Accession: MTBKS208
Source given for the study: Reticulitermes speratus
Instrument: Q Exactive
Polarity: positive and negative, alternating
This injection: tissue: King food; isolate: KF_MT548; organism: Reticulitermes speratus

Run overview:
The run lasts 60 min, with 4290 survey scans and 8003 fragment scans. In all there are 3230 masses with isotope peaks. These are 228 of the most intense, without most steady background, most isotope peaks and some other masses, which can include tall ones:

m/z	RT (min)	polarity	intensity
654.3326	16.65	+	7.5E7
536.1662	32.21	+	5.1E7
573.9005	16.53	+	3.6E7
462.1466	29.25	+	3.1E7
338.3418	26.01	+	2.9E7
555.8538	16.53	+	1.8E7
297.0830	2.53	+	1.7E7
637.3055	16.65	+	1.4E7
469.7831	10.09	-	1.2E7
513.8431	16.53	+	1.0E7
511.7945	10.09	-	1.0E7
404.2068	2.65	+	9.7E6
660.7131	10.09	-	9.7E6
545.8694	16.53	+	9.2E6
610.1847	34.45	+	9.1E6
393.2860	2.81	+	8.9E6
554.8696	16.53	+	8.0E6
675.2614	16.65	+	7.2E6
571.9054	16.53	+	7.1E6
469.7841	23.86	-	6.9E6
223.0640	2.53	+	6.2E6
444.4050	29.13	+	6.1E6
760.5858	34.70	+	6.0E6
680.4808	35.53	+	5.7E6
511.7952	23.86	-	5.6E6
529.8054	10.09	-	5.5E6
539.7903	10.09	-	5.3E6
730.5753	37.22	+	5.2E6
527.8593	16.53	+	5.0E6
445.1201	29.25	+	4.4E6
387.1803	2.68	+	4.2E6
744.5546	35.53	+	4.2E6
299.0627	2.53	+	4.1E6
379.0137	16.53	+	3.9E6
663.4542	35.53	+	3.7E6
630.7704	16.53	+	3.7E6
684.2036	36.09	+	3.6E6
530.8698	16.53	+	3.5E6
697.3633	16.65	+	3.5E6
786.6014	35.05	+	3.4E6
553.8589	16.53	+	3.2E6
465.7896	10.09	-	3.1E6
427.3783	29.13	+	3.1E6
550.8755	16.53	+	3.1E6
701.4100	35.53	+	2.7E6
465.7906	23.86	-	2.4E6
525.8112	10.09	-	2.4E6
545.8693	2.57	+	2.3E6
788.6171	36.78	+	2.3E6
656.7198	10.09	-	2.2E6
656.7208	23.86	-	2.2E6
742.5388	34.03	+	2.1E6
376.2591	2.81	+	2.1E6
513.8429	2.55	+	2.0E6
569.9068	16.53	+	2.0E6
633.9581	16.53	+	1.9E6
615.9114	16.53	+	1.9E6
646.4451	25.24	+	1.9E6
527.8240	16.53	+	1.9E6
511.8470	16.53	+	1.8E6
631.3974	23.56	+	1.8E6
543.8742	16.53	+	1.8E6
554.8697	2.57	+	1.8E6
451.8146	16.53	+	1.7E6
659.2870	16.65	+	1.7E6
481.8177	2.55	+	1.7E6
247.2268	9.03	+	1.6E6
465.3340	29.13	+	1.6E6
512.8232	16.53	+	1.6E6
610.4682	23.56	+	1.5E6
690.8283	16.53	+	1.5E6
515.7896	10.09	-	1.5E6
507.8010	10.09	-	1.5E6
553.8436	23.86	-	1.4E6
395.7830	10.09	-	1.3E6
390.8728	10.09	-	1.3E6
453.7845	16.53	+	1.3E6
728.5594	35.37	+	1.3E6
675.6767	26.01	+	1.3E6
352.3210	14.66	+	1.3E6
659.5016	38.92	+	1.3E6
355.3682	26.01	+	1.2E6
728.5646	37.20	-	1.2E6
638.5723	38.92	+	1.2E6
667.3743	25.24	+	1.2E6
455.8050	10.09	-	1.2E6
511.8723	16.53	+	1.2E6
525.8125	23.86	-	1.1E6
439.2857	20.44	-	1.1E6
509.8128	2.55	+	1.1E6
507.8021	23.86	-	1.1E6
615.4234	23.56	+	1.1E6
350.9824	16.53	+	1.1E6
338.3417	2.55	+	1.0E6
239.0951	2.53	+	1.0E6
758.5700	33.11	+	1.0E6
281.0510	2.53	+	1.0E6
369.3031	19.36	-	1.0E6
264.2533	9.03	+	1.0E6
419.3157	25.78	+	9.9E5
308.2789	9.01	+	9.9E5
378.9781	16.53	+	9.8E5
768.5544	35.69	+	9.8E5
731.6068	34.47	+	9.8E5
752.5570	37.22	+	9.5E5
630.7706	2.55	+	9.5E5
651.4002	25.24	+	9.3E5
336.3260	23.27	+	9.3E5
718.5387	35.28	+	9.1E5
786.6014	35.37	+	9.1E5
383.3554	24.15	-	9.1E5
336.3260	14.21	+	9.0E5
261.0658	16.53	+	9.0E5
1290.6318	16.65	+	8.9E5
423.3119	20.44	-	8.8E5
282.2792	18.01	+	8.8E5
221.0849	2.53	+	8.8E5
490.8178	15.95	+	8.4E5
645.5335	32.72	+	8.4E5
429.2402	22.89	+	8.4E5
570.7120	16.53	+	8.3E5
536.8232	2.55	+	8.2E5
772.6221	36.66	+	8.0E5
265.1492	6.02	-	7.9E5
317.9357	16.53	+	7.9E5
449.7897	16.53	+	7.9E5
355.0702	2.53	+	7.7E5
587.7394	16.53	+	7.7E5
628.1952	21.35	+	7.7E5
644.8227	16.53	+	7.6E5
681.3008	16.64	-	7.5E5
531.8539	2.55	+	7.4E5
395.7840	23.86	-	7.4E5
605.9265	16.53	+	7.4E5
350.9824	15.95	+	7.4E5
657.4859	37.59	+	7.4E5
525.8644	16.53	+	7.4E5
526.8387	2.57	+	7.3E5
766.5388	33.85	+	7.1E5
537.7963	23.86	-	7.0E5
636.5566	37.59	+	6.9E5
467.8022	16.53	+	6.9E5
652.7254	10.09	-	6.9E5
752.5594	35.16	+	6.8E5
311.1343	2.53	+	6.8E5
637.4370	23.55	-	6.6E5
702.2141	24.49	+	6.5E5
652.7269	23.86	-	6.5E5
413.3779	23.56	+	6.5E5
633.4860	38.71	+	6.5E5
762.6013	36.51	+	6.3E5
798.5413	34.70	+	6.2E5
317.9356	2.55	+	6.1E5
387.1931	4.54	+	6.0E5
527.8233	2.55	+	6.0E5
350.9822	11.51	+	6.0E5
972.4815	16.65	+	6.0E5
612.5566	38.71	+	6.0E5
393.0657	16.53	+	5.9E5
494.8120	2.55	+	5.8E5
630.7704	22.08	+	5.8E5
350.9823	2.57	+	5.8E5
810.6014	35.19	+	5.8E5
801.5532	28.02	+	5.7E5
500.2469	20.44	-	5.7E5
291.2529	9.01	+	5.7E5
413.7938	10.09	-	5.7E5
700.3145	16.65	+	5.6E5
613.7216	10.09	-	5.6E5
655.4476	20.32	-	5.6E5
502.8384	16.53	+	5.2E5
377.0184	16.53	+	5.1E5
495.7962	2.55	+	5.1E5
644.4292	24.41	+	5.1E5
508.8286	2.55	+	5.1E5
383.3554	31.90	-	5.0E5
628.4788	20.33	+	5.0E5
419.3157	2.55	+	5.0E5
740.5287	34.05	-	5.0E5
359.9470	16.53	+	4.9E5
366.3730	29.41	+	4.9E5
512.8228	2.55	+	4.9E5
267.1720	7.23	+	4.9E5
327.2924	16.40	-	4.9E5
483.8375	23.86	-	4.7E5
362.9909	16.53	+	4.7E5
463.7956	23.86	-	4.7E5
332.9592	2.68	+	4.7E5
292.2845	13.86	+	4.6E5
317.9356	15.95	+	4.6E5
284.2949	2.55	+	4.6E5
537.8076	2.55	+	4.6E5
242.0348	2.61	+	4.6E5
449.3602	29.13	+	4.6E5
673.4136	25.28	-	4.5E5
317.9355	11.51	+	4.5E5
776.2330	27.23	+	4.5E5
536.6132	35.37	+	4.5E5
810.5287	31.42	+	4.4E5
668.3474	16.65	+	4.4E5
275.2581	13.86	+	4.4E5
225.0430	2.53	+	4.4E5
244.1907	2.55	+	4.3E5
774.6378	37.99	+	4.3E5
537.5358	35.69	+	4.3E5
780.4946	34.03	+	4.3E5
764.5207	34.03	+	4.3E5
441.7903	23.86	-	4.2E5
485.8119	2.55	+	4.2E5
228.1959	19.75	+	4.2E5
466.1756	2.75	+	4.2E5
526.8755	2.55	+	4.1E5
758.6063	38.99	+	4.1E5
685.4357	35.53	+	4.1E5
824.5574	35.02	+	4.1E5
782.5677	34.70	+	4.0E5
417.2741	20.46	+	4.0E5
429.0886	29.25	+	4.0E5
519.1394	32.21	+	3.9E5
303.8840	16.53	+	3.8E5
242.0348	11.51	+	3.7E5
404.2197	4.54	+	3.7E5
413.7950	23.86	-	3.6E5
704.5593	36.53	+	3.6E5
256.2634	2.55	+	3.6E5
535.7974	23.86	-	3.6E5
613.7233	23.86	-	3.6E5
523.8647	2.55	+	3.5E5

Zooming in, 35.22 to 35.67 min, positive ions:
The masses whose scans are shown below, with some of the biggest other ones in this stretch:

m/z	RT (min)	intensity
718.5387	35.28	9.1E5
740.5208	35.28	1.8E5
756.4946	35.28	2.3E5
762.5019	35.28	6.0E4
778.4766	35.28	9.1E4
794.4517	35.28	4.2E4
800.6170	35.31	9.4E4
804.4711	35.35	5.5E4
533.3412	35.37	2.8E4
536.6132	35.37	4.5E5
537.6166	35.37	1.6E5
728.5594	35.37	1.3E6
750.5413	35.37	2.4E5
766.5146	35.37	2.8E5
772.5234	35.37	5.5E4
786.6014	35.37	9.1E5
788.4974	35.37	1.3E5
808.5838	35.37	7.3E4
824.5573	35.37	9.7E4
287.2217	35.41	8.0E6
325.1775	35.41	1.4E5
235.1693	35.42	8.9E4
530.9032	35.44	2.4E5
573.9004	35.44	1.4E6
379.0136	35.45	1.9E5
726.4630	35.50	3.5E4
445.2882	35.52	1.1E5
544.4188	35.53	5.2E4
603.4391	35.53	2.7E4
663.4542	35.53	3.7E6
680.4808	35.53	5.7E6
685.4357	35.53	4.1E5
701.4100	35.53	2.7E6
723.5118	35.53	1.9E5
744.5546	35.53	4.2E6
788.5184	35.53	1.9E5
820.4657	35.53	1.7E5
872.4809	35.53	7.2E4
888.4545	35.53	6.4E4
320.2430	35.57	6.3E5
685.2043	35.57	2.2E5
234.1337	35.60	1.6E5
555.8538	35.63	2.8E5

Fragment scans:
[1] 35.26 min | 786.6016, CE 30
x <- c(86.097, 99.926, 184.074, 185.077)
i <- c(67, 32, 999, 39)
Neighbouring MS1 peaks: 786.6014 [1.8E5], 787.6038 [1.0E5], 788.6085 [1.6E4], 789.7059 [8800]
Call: Level 3: PC 36:2 | C44H84NO8P | [M+H]+.
Annotated peaks: m/z 86.097 C5H12N+ | m/z 184.074 C5H15NO4P+

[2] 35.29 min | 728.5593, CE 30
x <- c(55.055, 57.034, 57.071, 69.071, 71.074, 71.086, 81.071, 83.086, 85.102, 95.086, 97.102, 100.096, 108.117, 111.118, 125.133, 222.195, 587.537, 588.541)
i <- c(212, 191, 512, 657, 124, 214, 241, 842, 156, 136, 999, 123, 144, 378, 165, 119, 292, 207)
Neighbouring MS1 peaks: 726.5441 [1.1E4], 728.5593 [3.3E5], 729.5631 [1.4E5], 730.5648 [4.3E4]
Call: Ion formula C41H79NO7P+; adduct and structure open. Estimated probability 0.98. Likely class: Glycerophospholipids.
Annotated peaks: m/z 55.055 C4H7+ | m/z 57.034 C3H5O+ | m/z 57.071 C4H9+ | m/z 69.071 C5H9+ | m/z 71.086 C5H11+ | m/z 81.071 C6H9+ | m/z 83.086 C6H11+ | m/z 85.102 C6H13+ | m/z 95.086 C7H11+ | m/z 97.102 C7H13+ | m/z 111.118 C8H15+ | m/z 125.133 C9H17+

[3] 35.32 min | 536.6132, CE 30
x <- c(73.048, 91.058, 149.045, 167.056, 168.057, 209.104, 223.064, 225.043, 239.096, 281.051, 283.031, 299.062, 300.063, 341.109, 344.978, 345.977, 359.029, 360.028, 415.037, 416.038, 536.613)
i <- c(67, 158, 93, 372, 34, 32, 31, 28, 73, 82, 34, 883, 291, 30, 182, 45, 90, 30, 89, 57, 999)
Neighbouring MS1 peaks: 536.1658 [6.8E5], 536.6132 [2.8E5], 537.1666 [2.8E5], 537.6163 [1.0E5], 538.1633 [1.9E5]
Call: Likely siloxane background ion. Estimated probability 0.95. The spectrum may be mixed.

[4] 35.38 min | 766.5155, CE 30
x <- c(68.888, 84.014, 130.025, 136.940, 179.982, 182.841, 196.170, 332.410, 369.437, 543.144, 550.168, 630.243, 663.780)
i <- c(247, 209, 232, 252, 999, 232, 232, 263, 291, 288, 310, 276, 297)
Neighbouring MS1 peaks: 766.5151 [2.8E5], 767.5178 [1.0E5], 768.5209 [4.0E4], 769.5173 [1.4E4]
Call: Appears at about the same time as scan 2, and the two masses fit one molecule, C41H78NO7P, as [M+H]+ there and [M+K]+ here. The ion is then C41H78KNO7P+.

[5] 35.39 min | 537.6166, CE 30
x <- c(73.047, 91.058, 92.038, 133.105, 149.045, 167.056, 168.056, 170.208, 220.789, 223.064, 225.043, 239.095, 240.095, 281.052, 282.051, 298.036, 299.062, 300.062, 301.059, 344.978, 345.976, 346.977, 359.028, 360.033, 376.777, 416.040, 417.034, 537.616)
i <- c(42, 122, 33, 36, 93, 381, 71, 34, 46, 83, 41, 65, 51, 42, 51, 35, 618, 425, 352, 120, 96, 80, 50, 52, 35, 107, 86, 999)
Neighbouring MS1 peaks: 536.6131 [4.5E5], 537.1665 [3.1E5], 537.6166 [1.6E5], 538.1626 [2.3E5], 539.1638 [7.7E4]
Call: Likely siloxane background ion. Estimated probability 0.95. The spectrum may be mixed.

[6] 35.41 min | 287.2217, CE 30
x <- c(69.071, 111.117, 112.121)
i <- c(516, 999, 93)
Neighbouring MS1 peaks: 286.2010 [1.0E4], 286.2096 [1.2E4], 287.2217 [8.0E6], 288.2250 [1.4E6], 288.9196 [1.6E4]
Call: Level 2: 2,2,4-Trimethyl-1,3-pentadienol diisobutyrate | C16H30O4 | [M+H]+ | CC(C)C(=O)OCC(C)(C)C(OC(=O)C(C)C)C(C)C.
Annotated peaks: m/z 69.071 C5H9+ | m/z 111.117 C8H15+

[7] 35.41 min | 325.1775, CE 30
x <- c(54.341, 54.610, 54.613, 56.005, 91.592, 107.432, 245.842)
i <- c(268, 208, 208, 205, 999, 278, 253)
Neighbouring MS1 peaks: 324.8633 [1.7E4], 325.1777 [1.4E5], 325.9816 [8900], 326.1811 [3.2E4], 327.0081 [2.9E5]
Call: Ion formula C16H30KO4+; adduct and structure open. This ion alone may not settle the call. Much of the strong signal is not assigned to this ion.

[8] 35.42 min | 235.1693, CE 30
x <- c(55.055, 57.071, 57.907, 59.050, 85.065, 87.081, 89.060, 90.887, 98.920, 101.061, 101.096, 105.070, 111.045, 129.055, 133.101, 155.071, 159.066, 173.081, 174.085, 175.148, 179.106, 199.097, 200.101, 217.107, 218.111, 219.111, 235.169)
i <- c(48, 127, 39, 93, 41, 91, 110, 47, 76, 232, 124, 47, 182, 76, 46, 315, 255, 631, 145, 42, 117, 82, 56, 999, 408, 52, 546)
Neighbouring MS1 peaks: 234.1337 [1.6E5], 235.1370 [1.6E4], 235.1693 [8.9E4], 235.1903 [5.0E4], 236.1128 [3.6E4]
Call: Tentative composition C15H23O2+. This spectrum alone may not be enough to confirm it. Much of the strong signal is not assigned to this ion. The spectrum may be mixed.

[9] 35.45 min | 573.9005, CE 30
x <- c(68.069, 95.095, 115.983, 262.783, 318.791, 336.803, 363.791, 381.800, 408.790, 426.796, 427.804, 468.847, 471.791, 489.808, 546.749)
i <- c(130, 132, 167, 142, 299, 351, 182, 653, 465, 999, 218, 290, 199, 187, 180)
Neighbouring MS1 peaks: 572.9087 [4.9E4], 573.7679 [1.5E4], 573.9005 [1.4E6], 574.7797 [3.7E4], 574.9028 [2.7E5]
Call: Likely inorganic or metal-containing ion. Estimated probability 0.80.

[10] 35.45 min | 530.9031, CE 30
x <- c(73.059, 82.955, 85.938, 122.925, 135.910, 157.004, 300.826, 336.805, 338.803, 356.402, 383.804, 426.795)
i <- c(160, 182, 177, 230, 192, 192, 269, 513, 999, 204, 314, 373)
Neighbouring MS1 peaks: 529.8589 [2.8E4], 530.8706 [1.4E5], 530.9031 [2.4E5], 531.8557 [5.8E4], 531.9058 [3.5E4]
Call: Likely inorganic or metal-containing ion. Estimated probability 0.65.

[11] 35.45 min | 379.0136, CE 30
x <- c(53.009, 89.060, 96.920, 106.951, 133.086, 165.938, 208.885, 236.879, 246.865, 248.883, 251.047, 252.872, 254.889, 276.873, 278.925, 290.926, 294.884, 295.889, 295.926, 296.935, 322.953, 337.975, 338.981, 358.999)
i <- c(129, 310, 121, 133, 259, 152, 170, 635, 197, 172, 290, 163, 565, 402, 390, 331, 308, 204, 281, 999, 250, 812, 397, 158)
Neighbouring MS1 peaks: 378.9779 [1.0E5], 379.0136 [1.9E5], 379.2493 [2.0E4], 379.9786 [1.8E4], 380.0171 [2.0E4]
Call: Likely inorganic or metal-containing ion. Estimated probability 0.80.

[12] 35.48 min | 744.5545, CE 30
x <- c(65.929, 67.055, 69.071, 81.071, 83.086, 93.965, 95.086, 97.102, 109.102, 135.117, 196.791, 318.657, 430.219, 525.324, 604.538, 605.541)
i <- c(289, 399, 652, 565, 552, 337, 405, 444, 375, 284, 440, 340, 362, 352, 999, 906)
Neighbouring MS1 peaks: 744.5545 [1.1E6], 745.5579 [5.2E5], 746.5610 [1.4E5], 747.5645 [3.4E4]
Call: Tentative composition C41H79NO8P+.

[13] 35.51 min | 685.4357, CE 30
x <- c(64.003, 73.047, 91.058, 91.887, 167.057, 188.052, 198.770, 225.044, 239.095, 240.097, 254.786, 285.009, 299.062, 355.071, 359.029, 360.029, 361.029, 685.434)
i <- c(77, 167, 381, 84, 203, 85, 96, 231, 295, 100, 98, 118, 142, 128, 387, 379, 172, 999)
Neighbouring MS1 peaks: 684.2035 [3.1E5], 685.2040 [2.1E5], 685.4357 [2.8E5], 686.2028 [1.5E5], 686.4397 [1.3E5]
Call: Likely siloxane background ion. Estimated probability 0.95. The spectrum may be mixed.

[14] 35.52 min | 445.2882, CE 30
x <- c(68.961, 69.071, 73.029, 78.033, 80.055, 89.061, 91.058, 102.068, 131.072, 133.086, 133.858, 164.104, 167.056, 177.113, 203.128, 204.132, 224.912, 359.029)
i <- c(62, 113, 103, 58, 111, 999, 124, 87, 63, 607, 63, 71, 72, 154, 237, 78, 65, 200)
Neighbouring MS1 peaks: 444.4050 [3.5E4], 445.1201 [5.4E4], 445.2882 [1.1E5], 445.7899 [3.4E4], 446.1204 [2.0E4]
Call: Unassigned.

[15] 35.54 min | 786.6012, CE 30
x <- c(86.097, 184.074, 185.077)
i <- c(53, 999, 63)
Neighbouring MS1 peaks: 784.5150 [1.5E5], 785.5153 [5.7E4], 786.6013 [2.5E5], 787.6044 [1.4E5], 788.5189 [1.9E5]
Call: Level 3: PC 36:2 | C44H84NO8P | [M+H]+.
Annotated peaks: m/z 86.097 C5H12N+ | m/z 184.074 C5H15NO4P+

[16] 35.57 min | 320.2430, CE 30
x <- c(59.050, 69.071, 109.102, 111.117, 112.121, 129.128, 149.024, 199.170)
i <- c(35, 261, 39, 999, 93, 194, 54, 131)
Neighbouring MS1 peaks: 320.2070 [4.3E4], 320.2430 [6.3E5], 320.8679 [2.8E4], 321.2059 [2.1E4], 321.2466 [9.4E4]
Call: C16H34NO5+; most likely C16H30O5 as [M+NH4]+. No structure assigned. Estimated probability 0.95.
Annotated peaks: m/z 69.071 C5H9+ | m/z 111.117 C8H15+ | m/z 129.128 C8H17O+ | m/z 199.170 C12H23O2+

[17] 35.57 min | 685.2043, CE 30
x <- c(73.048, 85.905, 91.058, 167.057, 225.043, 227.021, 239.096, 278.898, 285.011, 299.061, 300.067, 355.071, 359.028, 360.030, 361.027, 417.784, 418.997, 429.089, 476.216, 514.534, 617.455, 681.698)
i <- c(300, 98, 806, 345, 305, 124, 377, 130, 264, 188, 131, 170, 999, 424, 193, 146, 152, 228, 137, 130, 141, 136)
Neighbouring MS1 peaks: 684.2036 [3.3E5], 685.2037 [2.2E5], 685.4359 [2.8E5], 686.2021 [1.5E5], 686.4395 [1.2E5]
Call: Likely siloxane background ion. Estimated probability 0.95. The spectrum may be mixed.

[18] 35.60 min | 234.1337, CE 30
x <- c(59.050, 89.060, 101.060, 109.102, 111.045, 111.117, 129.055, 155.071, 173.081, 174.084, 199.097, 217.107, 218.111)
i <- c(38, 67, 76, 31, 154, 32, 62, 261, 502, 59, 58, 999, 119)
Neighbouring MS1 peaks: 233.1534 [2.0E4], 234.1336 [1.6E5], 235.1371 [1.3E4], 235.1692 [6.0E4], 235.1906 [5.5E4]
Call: Ion formula C10H20NO5+; adduct and structure open. Estimated probability 1.00.
Annotated peaks: m/z 89.060 C4H9O2+ | m/z 101.060 C5H9O2+ | m/z 111.045 C6H7O2+ | m/z 129.055 C6H9O3+ | m/z 155.071 C8H11O3+ | m/z 173.081 C8H13O4+ (C2H7NO lost) | m/z 199.097 C10H15O4+ (H2O + NH3 lost) | m/z 217.107 C10H17O5+ (NH3 lost)

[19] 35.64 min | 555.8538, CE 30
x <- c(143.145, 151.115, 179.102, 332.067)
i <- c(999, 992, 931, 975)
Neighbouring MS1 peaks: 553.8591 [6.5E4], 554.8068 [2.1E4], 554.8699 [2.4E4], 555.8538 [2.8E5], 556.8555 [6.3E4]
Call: Likely inorganic or metal-containing ion. A better scan would help confirm this. Estimated probability 0.78.

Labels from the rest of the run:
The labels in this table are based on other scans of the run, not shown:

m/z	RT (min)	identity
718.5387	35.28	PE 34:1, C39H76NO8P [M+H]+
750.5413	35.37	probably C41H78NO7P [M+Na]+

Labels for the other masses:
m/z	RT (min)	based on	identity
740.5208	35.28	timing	probably [M+Na]+ of the molecule that gives 718.5387 (PE 34:1)
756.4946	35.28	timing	probably [M+K]+ of the molecule that gives 718.5387 (PE 34:1)
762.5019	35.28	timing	probably [M+2Na-H]+ of the molecule that gives 718.5387 (PE 34:1)
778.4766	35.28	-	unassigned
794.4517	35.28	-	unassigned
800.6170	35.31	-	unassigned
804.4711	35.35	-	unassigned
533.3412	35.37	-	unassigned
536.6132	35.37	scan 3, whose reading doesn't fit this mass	unassigned
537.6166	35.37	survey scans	probably an isotope peak of 536.6132
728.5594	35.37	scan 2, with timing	probably [M+H]+ of the molecule that gives 750.5413 (C41H78NO7P)
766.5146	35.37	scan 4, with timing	probably [M+K]+ of the molecule that gives 750.5413 (C41H78NO7P)
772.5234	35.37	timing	probably [M+2Na-H]+ of the molecule that gives 750.5413 (C41H78NO7P)
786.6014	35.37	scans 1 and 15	PC 36:2, C44H84NO8P [M+H]+
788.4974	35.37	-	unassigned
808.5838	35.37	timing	probably [M+Na]+ of the molecule that gives 786.6014 (PC 36:2)
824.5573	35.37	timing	probably [M+K]+ of the molecule that gives 786.6014 (PC 36:2)
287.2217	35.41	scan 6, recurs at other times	putatively 2,2,4-Trimethyl-1,3-pentadienol diisobutyrate, C16H30O4 [M+H]+, usually a lab contaminant (perhaps background, or a peak's tail)
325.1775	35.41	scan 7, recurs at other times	probably C16H30KO4+ (the spectrum may be mixed) (perhaps background, or a peak's tail)
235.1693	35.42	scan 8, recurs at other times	tentatively C15H23O2+ (the spectrum may be mixed) (perhaps background, or a peak's tail)
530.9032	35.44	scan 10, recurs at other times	probably an inorganic or metal-containing ion (perhaps background, or a peak's tail)
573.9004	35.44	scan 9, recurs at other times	probably an inorganic or metal-containing ion (perhaps background, or a peak's tail)
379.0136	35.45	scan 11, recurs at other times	probably an inorganic or metal-containing ion (perhaps background, or a peak's tail)
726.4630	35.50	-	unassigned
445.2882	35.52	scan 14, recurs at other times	unassigned (perhaps background, or a peak's tail)
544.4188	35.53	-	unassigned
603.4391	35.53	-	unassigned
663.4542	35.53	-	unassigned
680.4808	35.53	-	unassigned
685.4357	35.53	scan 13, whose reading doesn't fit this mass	unassigned
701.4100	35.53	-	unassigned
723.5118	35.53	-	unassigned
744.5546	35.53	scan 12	tentatively C41H79NO8P+
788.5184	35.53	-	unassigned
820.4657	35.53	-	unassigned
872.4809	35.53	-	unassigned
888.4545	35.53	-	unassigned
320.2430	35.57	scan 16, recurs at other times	probably C16H30O5 [M+NH4]+ (perhaps background, or a peak's tail)
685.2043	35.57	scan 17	probably a siloxane background ion
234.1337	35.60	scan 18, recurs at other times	C10H20NO5+ (perhaps background, or a peak's tail)
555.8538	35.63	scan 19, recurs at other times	probably an inorganic or metal-containing ion (perhaps background, or a peak's tail)

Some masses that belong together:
- At 35.28 min, 4 masses probably come from one molecule, PE 34:1 (C39H76NO8P): 718.5387 [M+H]+, 740.5208 [M+Na]+, 756.4946 [M+K]+ and 762.5019 [M+2Na-H]+.
- At 35.37 min, 3 masses probably come from one molecule, PC 36:2 (C44H84NO8P): 786.6014 [M+H]+, 808.5838 [M+Na]+ and 824.5573 [M+K]+.
- At 35.37 min, 4 masses probably come from one molecule, C41H78NO7P: 750.5413 [M+Na]+, 728.5594 [M+H]+, 766.5146 [M+K]+ and 772.5234 [M+2Na-H]+.